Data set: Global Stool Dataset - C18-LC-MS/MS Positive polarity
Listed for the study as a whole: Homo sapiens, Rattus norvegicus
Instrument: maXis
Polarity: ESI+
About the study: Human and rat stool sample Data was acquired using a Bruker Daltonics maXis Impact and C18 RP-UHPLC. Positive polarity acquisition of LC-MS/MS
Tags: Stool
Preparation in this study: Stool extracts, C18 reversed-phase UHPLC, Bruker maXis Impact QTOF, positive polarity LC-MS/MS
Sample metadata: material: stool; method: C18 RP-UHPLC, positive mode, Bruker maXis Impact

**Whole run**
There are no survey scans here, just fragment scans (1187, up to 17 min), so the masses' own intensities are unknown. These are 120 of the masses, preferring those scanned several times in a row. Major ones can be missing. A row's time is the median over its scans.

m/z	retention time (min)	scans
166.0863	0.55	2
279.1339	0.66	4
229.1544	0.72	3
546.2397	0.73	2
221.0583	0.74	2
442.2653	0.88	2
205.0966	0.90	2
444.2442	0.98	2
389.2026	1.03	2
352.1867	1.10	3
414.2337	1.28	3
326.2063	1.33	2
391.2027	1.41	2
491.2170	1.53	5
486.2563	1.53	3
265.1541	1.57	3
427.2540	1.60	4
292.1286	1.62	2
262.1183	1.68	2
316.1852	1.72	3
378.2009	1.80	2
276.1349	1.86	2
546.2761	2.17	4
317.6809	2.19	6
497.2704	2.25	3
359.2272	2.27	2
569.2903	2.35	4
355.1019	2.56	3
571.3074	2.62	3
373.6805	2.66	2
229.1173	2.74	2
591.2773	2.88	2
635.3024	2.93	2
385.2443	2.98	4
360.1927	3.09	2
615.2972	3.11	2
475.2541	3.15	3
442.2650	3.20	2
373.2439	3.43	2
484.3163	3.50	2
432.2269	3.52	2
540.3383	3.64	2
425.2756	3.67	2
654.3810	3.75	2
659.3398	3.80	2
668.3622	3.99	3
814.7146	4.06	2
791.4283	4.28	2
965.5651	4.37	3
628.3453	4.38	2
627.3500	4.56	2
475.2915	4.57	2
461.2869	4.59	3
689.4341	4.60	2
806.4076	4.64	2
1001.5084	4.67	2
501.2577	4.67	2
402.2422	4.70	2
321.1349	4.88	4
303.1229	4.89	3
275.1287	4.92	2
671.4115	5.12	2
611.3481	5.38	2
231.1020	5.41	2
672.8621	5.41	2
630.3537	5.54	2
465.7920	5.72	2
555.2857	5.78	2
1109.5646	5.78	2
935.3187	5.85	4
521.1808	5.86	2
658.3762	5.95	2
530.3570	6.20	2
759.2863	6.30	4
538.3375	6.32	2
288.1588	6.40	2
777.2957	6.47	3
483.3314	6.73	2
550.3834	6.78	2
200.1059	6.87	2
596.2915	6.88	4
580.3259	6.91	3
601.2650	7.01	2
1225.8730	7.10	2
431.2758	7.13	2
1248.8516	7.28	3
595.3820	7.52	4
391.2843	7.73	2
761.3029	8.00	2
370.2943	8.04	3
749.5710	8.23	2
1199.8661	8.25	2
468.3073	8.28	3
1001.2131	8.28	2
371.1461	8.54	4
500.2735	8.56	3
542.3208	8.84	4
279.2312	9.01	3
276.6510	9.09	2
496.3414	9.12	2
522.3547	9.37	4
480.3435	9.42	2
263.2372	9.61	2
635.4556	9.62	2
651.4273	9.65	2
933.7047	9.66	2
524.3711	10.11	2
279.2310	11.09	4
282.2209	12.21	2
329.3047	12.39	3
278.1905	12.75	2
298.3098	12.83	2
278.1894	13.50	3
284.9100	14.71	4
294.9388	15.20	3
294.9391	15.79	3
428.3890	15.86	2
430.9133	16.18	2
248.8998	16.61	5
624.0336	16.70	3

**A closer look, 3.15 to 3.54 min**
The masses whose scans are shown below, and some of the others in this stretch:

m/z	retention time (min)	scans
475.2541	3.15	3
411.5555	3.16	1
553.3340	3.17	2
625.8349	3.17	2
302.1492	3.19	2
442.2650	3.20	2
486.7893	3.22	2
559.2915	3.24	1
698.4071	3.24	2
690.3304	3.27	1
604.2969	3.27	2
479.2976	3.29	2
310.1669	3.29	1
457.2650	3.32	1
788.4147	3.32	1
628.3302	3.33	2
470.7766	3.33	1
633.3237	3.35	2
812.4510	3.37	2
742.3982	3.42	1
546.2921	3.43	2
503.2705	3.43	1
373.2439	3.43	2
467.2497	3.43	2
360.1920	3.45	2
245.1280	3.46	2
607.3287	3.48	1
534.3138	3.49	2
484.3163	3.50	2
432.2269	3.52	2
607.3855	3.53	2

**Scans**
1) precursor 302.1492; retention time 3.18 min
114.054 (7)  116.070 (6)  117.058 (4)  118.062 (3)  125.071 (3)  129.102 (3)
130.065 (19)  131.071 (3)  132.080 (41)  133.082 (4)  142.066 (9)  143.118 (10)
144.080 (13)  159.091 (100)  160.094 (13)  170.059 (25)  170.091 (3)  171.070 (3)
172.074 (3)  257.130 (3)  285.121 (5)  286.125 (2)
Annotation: [M+H]+ of C16H19N3O3; probably trp-pro, NC(Cc1c[nH]c2ccccc12)C(=O)N1CCCC1C(=O)O or a near isomer. Class: Carboxylic acids and derivatives.
Assigned peaks:
  285.121 C16H17N2O3+ loss of NH3
  170.059 C11H8NO+
  159.091 C10H11N2+
  144.080 C10H10N+
  143.118 C7H15N2O+
  142.066 C10H8N+
  132.080 C9H10N+
  130.065 C9H8N+
  116.070 C5H10NO2+
  114.054 C5H8NO2+

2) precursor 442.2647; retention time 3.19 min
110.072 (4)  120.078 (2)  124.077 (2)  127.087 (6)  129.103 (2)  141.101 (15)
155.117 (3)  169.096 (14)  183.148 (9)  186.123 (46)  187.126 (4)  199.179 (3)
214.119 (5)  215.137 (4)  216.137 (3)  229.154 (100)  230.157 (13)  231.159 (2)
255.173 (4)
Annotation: C20H36N5O6+; most likely C20H35N5O6 as [M+H]+. No structure assigned.
Ranked candidates for C20H35N5O6 [M+H]+:
  CCC(C)C(NC(=O)C1CCCN1C(=O)C(NC(=O)C(N)CC(N)=O)C(C)C)C(=O)O (in silico) 0.12
  CC(C)CC(NC(=O)C1CCCN1C(=O)C(NC(=O)C(N)CC(N)=O)C(C)C)C(=O)O (in silico) 0.06
  not listed 0.82
Assigned peaks:
  229.154 C11H21N2O3+
  214.119 C9H16N3O3+
  186.123 C8H16N3O2+
  183.148 C10H19N2O+
  169.096 C8H13N2O2+
  127.087 C6H11N2O+

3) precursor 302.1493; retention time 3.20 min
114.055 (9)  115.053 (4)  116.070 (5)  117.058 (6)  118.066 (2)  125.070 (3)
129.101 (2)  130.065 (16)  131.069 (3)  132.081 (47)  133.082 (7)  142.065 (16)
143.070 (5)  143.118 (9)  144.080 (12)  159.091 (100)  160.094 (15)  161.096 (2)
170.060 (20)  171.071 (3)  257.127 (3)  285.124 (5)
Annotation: Composition C16H20N3O3+; not identified further.
Assigned peaks:
  285.124 C16H17N2O3+ loss of NH3
  170.060 C11H8NO+
  159.091 C10H11N2+
  144.080 C10H10N+
  143.118 C7H15N2O+
  142.065 C10H8N+
  132.081 C9H10N+
  130.065 C9H8N+
  116.070 C5H10NO2+
  114.055 C5H8NO2+

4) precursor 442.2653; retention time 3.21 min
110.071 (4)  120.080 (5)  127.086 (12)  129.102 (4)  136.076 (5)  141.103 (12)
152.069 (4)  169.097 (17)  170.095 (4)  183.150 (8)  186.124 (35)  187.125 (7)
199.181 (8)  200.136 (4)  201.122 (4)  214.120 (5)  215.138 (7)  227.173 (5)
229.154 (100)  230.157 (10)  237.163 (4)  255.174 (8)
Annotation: C20H36N5O6+; most likely C20H35N5O6 as [M+H]+. No structure assigned.
Ranked candidates for C20H35N5O6 [M+H]+:
  CCC(C)C(NC(=O)C1CCCN1C(=O)C(NC(=O)C(N)CC(N)=O)C(C)C)C(=O)O (in silico) 0.12
  CC(C)CC(NC(=O)C1CCCN1C(=O)C(NC(=O)C(N)CC(N)=O)C(C)C)C(=O)O (in silico) 0.06
  not listed 0.82
Assigned peaks:
  229.154 C11H21N2O3+
  215.138 C10H19N2O3+
  199.181 C11H23N2O+
  186.124 C8H16N3O2+
  183.150 C10H19N2O+
  169.097 C8H13N2O2+
  141.103 C7H13N2O+
  136.076 C8H10NO+
  129.102 C6H13N2O+
  127.086 C6H11N2O+
  120.080 C8H10N+

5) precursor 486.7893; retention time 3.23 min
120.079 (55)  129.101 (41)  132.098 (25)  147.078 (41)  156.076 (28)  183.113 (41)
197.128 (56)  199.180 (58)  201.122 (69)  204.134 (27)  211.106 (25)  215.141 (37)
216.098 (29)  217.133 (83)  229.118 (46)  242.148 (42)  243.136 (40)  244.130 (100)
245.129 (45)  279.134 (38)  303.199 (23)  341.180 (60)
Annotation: Formula: undetermined. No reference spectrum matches.

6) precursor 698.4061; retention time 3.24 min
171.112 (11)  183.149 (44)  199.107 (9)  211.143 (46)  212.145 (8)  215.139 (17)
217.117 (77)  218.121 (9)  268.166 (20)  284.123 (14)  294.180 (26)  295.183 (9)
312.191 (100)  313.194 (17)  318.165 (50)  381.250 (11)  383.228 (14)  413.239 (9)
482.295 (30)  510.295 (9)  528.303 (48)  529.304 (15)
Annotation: C32H56N7O10+; most likely C32H55N7O10 as [M+H]+. No structure assigned. Class: Polypeptides.
Assigned peaks:
  510.295 C29H40N3O5+
  294.180 C15H24N3O3+
  268.166 C13H22N3O3+
  217.117 C9H17N2O4+
  215.139 C10H19N2O3+
  211.143 C11H19N2O2+
  199.107 C9H15N2O3+
  183.149 C10H19N2O+
  171.112 C8H15N2O2+

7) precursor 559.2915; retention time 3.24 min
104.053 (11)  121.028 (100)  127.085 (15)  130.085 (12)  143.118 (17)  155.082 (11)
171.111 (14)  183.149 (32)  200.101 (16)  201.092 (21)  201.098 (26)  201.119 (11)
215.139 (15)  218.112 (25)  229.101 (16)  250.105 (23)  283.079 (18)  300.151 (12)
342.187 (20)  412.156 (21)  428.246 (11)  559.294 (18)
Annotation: Low-mass fragments fit 143.118 C7H15N2O+. Formula: undetermined. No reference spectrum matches.

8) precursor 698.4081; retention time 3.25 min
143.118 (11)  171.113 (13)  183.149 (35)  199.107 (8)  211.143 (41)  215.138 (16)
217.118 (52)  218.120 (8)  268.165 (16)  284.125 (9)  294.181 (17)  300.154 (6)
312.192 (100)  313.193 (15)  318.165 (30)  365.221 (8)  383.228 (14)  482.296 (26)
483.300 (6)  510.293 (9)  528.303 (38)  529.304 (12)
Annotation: C32H56N7O10+; most likely C32H55N7O10 as [M+H]+. No structure assigned. Class: Polypeptides.
Assigned peaks:
  365.221 C23H29N2O2+
  300.154 C13H22N3O5+
  294.181 C15H24N3O3+
  268.165 C13H22N3O3+
  215.138 C10H19N2O3+
  211.143 C11H19N2O2+
  199.107 C9H15N2O3+
  183.149 C10H19N2O+
  171.113 C8H15N2O2+
  143.118 C7H15N2O+

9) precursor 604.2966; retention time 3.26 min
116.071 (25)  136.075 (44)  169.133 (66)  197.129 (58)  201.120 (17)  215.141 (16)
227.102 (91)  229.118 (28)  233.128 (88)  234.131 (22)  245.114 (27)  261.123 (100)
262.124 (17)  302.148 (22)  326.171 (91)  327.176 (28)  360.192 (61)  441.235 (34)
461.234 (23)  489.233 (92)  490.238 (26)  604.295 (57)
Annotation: [M+H]+ of C29H41N5O9; probably beta-casochemotide-1, CC(C)C(NC(=O)C1CCCN1C(=O)C(N)Cc1ccc(O)cc1)C(=O)NC(CCC(=O)O)C(=O)N1CCCC1C(=O)O or a near isomer. Class: Polypeptides.
Assigned peaks:
  604.295 C29H42N5O9+ precursor
  489.233 C24H33N4O7+
  461.234 C20H35N3O9+•
  360.192 C19H26N3O4+
  326.171 C15H24N3O5+
  302.148 C16H20N3O3+
  261.123 C14H17N2O3+
  245.114 C10H17N2O5+
  233.128 C13H17N2O2+
  229.118 C10H17N2O4+
  227.102 C10H15N2O4+
  215.141 C13H17N3+•
  197.129 C10H17N2O2+
  169.133 C9H17N2O+
  136.075 C8H10NO+
  116.071 C5H10NO2+

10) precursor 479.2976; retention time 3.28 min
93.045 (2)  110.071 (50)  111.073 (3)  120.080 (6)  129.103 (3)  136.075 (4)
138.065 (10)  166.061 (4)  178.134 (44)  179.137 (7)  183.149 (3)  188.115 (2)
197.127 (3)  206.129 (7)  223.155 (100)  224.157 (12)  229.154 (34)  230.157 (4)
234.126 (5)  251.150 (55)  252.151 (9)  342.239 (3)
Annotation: C23H39N6O5+; most likely C23H38N6O5 as [M+H]+. No structure assigned. Class: Polypeptides.
Ranked candidates for C23H38N6O5 [M+H]+:
  CC(C)CC(NC(=O)C1CCCN1C(=O)C(CC(C)C)NC(=O)C(N)Cc1cnc[nH]1)C(=O)O (in silico) 0.11
  not listed 0.89
Assigned peaks:
  251.150 C12H19N4O2+
  234.126 C17H16N+
  229.154 C11H21N2O3+
  206.129 C11H16N3O+
  178.134 C10H16N3+
  136.075 C8H10NO+
  120.080 C8H10N+
  110.071 C5H8N3+

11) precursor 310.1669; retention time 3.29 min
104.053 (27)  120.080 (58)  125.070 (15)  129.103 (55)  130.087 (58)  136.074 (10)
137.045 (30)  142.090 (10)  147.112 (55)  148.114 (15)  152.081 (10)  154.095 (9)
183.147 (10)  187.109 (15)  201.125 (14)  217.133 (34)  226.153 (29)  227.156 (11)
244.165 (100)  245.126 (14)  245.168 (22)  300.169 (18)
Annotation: Low-mass fragments fit 120.080 C8H10N+. Commonly read as 120.080 (phenylalanine immonium), though other structures fit. Formula: undetermined. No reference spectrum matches.

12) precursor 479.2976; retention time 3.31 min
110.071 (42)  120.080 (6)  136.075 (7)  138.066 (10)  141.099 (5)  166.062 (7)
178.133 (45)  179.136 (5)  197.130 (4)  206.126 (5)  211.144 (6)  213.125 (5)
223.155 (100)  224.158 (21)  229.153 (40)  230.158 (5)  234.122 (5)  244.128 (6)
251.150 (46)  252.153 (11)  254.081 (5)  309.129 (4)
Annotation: C23H39N6O5+; most likely C23H38N6O5 as [M+H]+. No structure assigned.
Ranked candidates for C23H38N6O5 [M+H]+:
  CC(C)CC(NC(=O)C1CCCN1C(=O)C(CC(C)C)NC(=O)C(N)Cc1cnc[nH]1)C(=O)O (in silico) 0.11
  not listed 0.89
Assigned peaks:
  309.129 C12H17N6O4+
  254.081 C15H12NO3+
  251.150 C12H19N4O2+
  244.128 C10H18N3O4+
  234.122 C12H16N3O2+
  229.153 C11H21N2O3+
  211.144 C11H19N2O2+
  178.133 C10H16N3+
  138.066 C6H8N3O+
  136.075 C8H10NO+
  120.080 C8H10N+
  110.071 C5H8N3+

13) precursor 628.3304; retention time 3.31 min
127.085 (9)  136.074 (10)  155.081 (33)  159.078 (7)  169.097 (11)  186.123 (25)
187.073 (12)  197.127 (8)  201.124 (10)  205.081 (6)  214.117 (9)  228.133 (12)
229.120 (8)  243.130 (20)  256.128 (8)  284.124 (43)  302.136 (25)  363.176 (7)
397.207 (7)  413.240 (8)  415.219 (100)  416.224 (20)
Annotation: C27H46N7O10+; most likely C27H45N7O10 as [M+H]+. No structure assigned.
Ranked candidates for C27H45N7O10 [M+H]+:
  CCC(C)C(NC(=O)C(CCC(=O)O)NC(=O)CNC(=O)C1CCCN1C(=O)C(NC(=O)C(N)CC(N)=O)C(C)C)C(=O)O (in silico) 0.08
  CC(C)CC(NC(=O)C(CCC(=O)O)NC(=O)CNC(=O)C1CCCN1C(=O)C(NC(=O)C(N)CC(N)=O)C(C)C)C(=O)O (in silico) 0.03
  not listed 0.89
Assigned peaks:
  415.219 C18H31N4O7+
  243.130 C6H19N4O6+
  229.120 C11H13N6+
  228.133 C10H18N3O3+
  214.117 C9H16N3O3+
  205.081 C7H13N2O5+
  201.124 C9H17N2O3+
  197.127 C10H17N2O2+
  187.073 C8H7N6+
  186.123 C8H16N3O2+
  169.097 C8H13N2O2+
  155.081 C7H11N2O2+
  136.074 C8H10NO+

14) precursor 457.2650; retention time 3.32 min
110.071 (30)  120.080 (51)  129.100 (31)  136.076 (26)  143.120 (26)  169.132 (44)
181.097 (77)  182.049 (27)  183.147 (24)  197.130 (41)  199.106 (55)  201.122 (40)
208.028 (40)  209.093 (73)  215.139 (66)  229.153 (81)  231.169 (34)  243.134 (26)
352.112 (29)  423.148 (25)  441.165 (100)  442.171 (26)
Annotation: C21H37N4O7+; most likely C21H36N4O7 as [M+H]+. No structure assigned. This scan alone may not settle the call.
Assigned peaks:
  243.134 C11H19N2O4+
  231.169 C11H23N2O3+
  229.153 C11H21N2O3+
  215.139 C10H19N2O3+
  209.093 C10H13N2O3+
  201.122 C9H17N2O3+
  199.106 C9H15N2O3+
  181.097 C9H13N2O2+
  169.132 C9H17N2O+
  136.076 C8H10NO+
  120.080 C8H10N+
  110.071 C5H8N3+

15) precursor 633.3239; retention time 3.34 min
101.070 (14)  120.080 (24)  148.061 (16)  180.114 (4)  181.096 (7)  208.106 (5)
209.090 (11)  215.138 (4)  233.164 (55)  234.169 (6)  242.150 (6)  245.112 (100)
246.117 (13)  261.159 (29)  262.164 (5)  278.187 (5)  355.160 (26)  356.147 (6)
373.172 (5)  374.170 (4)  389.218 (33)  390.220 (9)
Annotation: C30H45N6O9+; most likely C30H44N6O9 as [M+H]+. No structure assigned. Class: Polypeptides.
Ranked candidates for C30H44N6O9 [M+H]+:
  CC(C)CC(NC(=O)C(N)Cc1ccccc1)C(=O)NC(CCC(N)=O)C(=O)N1CCCC1C(=O)NC(CCC(=O)O)C(=O)O (in silico) 0.10
  CCC(C)C(NC(=O)C(N)Cc1ccccc1)C(=O)NC(CCC(N)=O)C(=O)N1CCCC1C(=O)NC(CCC(=O)O)C(=O)O (in silico) 0.03
  not listed 0.87
Assigned peaks:
  374.170 C19H24N3O5+
  373.172 C15H25N4O7+
  356.147 C20H22NO5+
  355.160 C15H23N4O6+
  261.159 C15H21N2O2+
  242.150 C11H20N3O3+
  233.164 C14H21N2O+
  215.138 C10H19N2O3+
  181.096 C9H13N2O2+
  120.080 C8H10N+
  101.070 C4H9N2O+

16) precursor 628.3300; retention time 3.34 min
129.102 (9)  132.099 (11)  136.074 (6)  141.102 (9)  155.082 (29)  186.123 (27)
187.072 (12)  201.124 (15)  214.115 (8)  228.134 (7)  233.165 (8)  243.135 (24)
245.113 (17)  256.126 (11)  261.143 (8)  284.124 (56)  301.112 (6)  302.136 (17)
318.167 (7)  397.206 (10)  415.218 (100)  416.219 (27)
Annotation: C27H46N7O10+; most likely C27H45N7O10 as [M+H]+. No structure assigned.
Ranked candidates for C27H45N7O10 [M+H]+:
  CCC(C)C(NC(=O)C(CCC(=O)O)NC(=O)CNC(=O)C1CCCN1C(=O)C(NC(=O)C(N)CC(N)=O)C(C)C)C(=O)O (in silico) 0.08
  CC(C)CC(NC(=O)C(CCC(=O)O)NC(=O)CNC(=O)C1CCCN1C(=O)C(NC(=O)C(N)CC(N)=O)C(C)C)C(=O)O (in silico) 0.03
  not listed 0.89
Assigned peaks:
  415.218 C18H31N4O7+
  261.143 C11H21N2O5+
  233.165 C14H21N2O+
  228.134 C10H18N3O3+
  201.124 C9H17N2O3+
  186.123 C8H16N3O2+
  141.102 C7H13N2O+
  129.102 C6H13N2O+

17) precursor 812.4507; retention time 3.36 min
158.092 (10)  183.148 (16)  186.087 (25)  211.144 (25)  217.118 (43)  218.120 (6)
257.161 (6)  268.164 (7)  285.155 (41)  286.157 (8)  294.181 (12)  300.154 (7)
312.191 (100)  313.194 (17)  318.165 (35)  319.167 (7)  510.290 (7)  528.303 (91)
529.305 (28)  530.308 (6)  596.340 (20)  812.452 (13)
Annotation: C36H62N9O12+; most likely C36H61N9O12 as [M+H]+. No structure assigned.
Assigned peaks:
  812.452 C36H62N9O12+ precursor
  294.181 C15H24N3O3+
  257.161 C11H21N4O3+
  211.144 C11H19N2O2+
  186.087 C7H12N3O3+
  183.148 C10H19N2O+
  158.092 C6H12N3O2+

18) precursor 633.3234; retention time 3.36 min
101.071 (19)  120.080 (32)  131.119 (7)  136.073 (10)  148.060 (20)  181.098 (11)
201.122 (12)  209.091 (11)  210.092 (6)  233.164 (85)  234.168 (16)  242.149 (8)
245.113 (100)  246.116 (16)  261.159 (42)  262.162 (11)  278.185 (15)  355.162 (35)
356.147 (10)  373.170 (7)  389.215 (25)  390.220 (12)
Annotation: C30H45N6O9+; most likely C30H44N6O9 as [M+H]+. No structure assigned. Class: Polypeptides.
Ranked candidates for C30H44N6O9 [M+H]+:
  CC(C)CC(NC(=O)C(N)Cc1ccccc1)C(=O)NC(CCC(N)=O)C(=O)N1CCCC1C(=O)NC(CCC(=O)O)C(=O)O (in silico) 0.10
  CCC(C)C(NC(=O)C(N)Cc1ccccc1)C(=O)NC(CCC(N)=O)C(=O)N1CCCC1C(=O)NC(CCC(=O)O)C(=O)O (in silico) 0.03
  not listed 0.87
Assigned peaks:
  373.170 C15H25N4O7+
  355.162 C15H23N4O6+
  278.185 C15H24N3O2+
  261.159 C15H21N2O2+
  242.149 C11H20N3O3+
  233.164 C14H21N2O+
  210.092 C14H12NO+
  209.091 C10H13N2O3+
  201.122 C9H17N2O3+
  148.060 C5H10NO4+
  120.080 C8H10N+
  101.071 C4H9N2O+

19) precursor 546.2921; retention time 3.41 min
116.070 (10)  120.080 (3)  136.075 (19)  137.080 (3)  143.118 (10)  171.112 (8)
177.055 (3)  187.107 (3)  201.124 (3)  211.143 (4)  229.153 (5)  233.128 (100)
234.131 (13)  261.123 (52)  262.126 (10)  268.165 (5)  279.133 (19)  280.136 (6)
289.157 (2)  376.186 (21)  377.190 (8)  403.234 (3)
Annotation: Tentatively CC(N)C(=O)NC(C(=O)N1CCCC1C(=O)NC(Cc1ccc(O)cc1)C(=O)N1CCCC1C(=O)O)C(C)C or a related isomer (C27H39N5O7, [M+H]+). Class: Polypeptides.
Assigned peaks:
  376.186 C19H26N3O5+
  279.133 C14H19N2O4+
  268.165 C13H22N3O3+
  261.123 C14H17N2O3+
  233.128 C13H17N2O2+
  229.153 C11H21N2O3+
  211.143 C11H19N2O2+
  171.112 C8H15N2O2+
  143.118 C7H15N2O+
  136.075 C8H10NO+
  116.070 C5H10NO2+

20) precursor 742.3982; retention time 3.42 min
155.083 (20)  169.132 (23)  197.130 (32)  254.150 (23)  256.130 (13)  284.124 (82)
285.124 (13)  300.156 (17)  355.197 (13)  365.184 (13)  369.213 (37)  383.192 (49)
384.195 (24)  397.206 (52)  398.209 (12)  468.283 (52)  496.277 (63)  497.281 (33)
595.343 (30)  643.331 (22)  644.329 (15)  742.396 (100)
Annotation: Tentatively CCC(C)C(NC(=O)C(CCC(=O)O)NC(=O)CNC(=O)C1CCCN1C(=O)C(N)C(C)C)C(=O)NC(C(=O)NC(CCC(=O)O)C(=O)O)C(C)C or a related isomer (C33H55N7O12, [M+H]+).
Assigned peaks:
  742.396 C33H56N7O12+ precursor
  644.329 C32H46N5O9+
  497.281 C20H41N4O10+
  365.184 C22H25N2O3+
  285.124 C16H17N2O3+
  254.150 C12H20N3O3+
  169.132 C9H17N2O+

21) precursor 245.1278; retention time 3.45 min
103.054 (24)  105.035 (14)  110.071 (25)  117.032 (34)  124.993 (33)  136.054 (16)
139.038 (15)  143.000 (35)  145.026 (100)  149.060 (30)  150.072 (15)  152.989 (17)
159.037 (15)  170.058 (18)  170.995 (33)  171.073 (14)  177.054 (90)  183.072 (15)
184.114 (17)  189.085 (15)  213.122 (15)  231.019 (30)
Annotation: Best ion formula, uncertain: C14H17N2O2+. Some main peaks are unassigned, so the spectrum may be mixed.

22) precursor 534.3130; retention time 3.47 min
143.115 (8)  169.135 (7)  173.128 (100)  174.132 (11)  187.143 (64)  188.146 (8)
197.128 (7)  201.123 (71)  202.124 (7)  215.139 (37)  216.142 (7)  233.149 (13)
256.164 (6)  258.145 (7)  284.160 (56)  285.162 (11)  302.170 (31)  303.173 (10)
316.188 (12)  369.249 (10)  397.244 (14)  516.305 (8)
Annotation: Best ion formula, uncertain: C23H44N5O9+.
Assigned peaks:
  516.305 C23H42N5O8+ loss of H2O
  302.170 C13H24N3O5+
  284.160 C13H22N3O4+
  258.145 C11H20N3O4+
  256.164 C12H22N3O3+
  233.149 C10H21N2O4+
  215.139 C10H19N2O3+
  201.123 C9H17N2O3+
  197.128 C10H17N2O2+
  187.143 C9H19N2O2+
  173.128 C8H17N2O2+

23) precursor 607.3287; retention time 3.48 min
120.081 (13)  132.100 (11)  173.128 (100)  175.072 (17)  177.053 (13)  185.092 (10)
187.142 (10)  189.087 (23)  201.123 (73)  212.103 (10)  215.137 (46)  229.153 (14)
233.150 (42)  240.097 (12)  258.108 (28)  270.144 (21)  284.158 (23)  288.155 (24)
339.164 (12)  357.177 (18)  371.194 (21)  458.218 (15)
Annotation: C25H47N6O11+; most likely C25H46N6O11 as [M+H]+. No structure assigned. Class: Carboxylic acids and derivatives.
Assigned peaks:
  288.155 C12H22N3O5+
  270.144 C12H20N3O4+
  258.108 C10H16N3O5+
  240.097 C10H14N3O4+
  212.103 C9H14N3O3+
  201.123 C9H17N2O3+
  185.092 C8H13N2O3+
  177.053 C10H9O3+
  173.128 C8H17N2O2+
  120.081 C8H10N+

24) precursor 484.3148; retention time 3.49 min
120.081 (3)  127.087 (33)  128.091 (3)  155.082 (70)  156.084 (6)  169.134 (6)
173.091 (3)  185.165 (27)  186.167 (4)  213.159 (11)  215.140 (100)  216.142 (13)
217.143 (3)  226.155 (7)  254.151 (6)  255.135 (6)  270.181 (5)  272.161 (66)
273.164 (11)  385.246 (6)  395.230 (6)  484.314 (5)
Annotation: C23H42N5O6+; most likely C23H41N5O6 as [M+H]+. No structure assigned. Class: Polypeptides.
Ranked candidates for C23H41N5O6 [M+H]+:
  CC(C)CC(NC(=O)C(N)C(C)C)C(=O)NCC(=O)N1CCCC1C(=O)NC(C(=O)O)C(C)C 0.21
  CCC(C)C(NC(=O)C(N)C(C)C)C(=O)NCC(=O)N1CCCC1C(=O)NC(C(=O)O)C(C)C (in silico) 0.06
  CCC(C)C(N)C(=O)NC(C(=O)NCC(=O)N1CCCC1C(=O)NC(C(=O)O)C(C)C)C(C)C (in silico) 0.03
  not listed 0.70
Assigned peaks:
  484.314 C23H42N5O6+ precursor
  270.181 C13H24N3O3+
  226.155 C11H20N3O2+
  215.140 C10H19N2O3+
  213.159 C11H21N2O2+
  185.165 C10H21N2O+
  155.082 C7H11N2O2+
  127.087 C6H11N2O+

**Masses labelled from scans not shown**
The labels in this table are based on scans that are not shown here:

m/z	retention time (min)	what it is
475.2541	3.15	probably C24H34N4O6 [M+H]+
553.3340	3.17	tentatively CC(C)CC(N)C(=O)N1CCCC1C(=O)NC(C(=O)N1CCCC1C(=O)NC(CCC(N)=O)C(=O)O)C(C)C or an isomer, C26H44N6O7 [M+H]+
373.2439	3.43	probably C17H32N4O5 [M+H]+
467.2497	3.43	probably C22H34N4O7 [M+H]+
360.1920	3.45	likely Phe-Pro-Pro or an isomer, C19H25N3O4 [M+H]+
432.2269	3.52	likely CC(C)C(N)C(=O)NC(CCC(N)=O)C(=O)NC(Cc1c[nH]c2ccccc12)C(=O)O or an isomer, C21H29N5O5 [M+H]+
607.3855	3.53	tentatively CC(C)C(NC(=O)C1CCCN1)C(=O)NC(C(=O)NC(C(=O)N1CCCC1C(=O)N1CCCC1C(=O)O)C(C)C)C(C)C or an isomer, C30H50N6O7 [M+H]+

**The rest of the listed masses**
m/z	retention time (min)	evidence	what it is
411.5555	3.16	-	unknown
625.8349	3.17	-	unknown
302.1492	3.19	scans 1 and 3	likely trp-pro or an isomer, C16H19N3O3 [M+H]+
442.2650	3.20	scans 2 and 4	probably C20H35N5O6 [M+H]+
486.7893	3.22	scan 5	unknown
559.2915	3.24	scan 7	unknown
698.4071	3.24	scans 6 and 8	probably C32H55N7O10 [M+H]+
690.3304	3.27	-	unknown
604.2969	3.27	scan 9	likely beta-casochemotide-1 or an isomer, C29H41N5O9 [M+H]+
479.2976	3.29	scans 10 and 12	probably C23H38N6O5 [M+H]+
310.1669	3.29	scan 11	unknown
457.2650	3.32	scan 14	probably C21H36N4O7 [M+H]+
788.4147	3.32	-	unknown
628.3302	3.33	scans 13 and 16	probably C27H45N7O10 [M+H]+
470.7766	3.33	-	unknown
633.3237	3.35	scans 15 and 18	probably C30H44N6O9 [M+H]+
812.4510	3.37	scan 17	probably C36H61N9O12 [M+H]+
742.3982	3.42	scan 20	tentatively CCC(C)C(NC(=O)C(CCC(=O)O)NC(=O)CNC(=O)C1CCCN1C(=O)C(N)C(C)C)C(=O)NC(C(=O)NC(CCC(=O)O)C(=O)O)C(C)C or an isomer, C33H55N7O12 [M+H]+
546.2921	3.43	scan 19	tentatively CC(N)C(=O)NC(C(=O)N1CCCC1C(=O)NC(Cc1ccc(O)cc1)C(=O)N1CCCC1C(=O)O)C(C)C or an isomer, C27H39N5O7 [M+H]+
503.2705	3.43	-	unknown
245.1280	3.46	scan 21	tentatively C14H17N2O2+ (the spectrum may be mixed)
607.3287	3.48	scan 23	probably C25H46N6O11 [M+H]+
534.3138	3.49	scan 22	tentatively C23H44N5O9+
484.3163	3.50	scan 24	probably C23H41N5O6 [M+H]+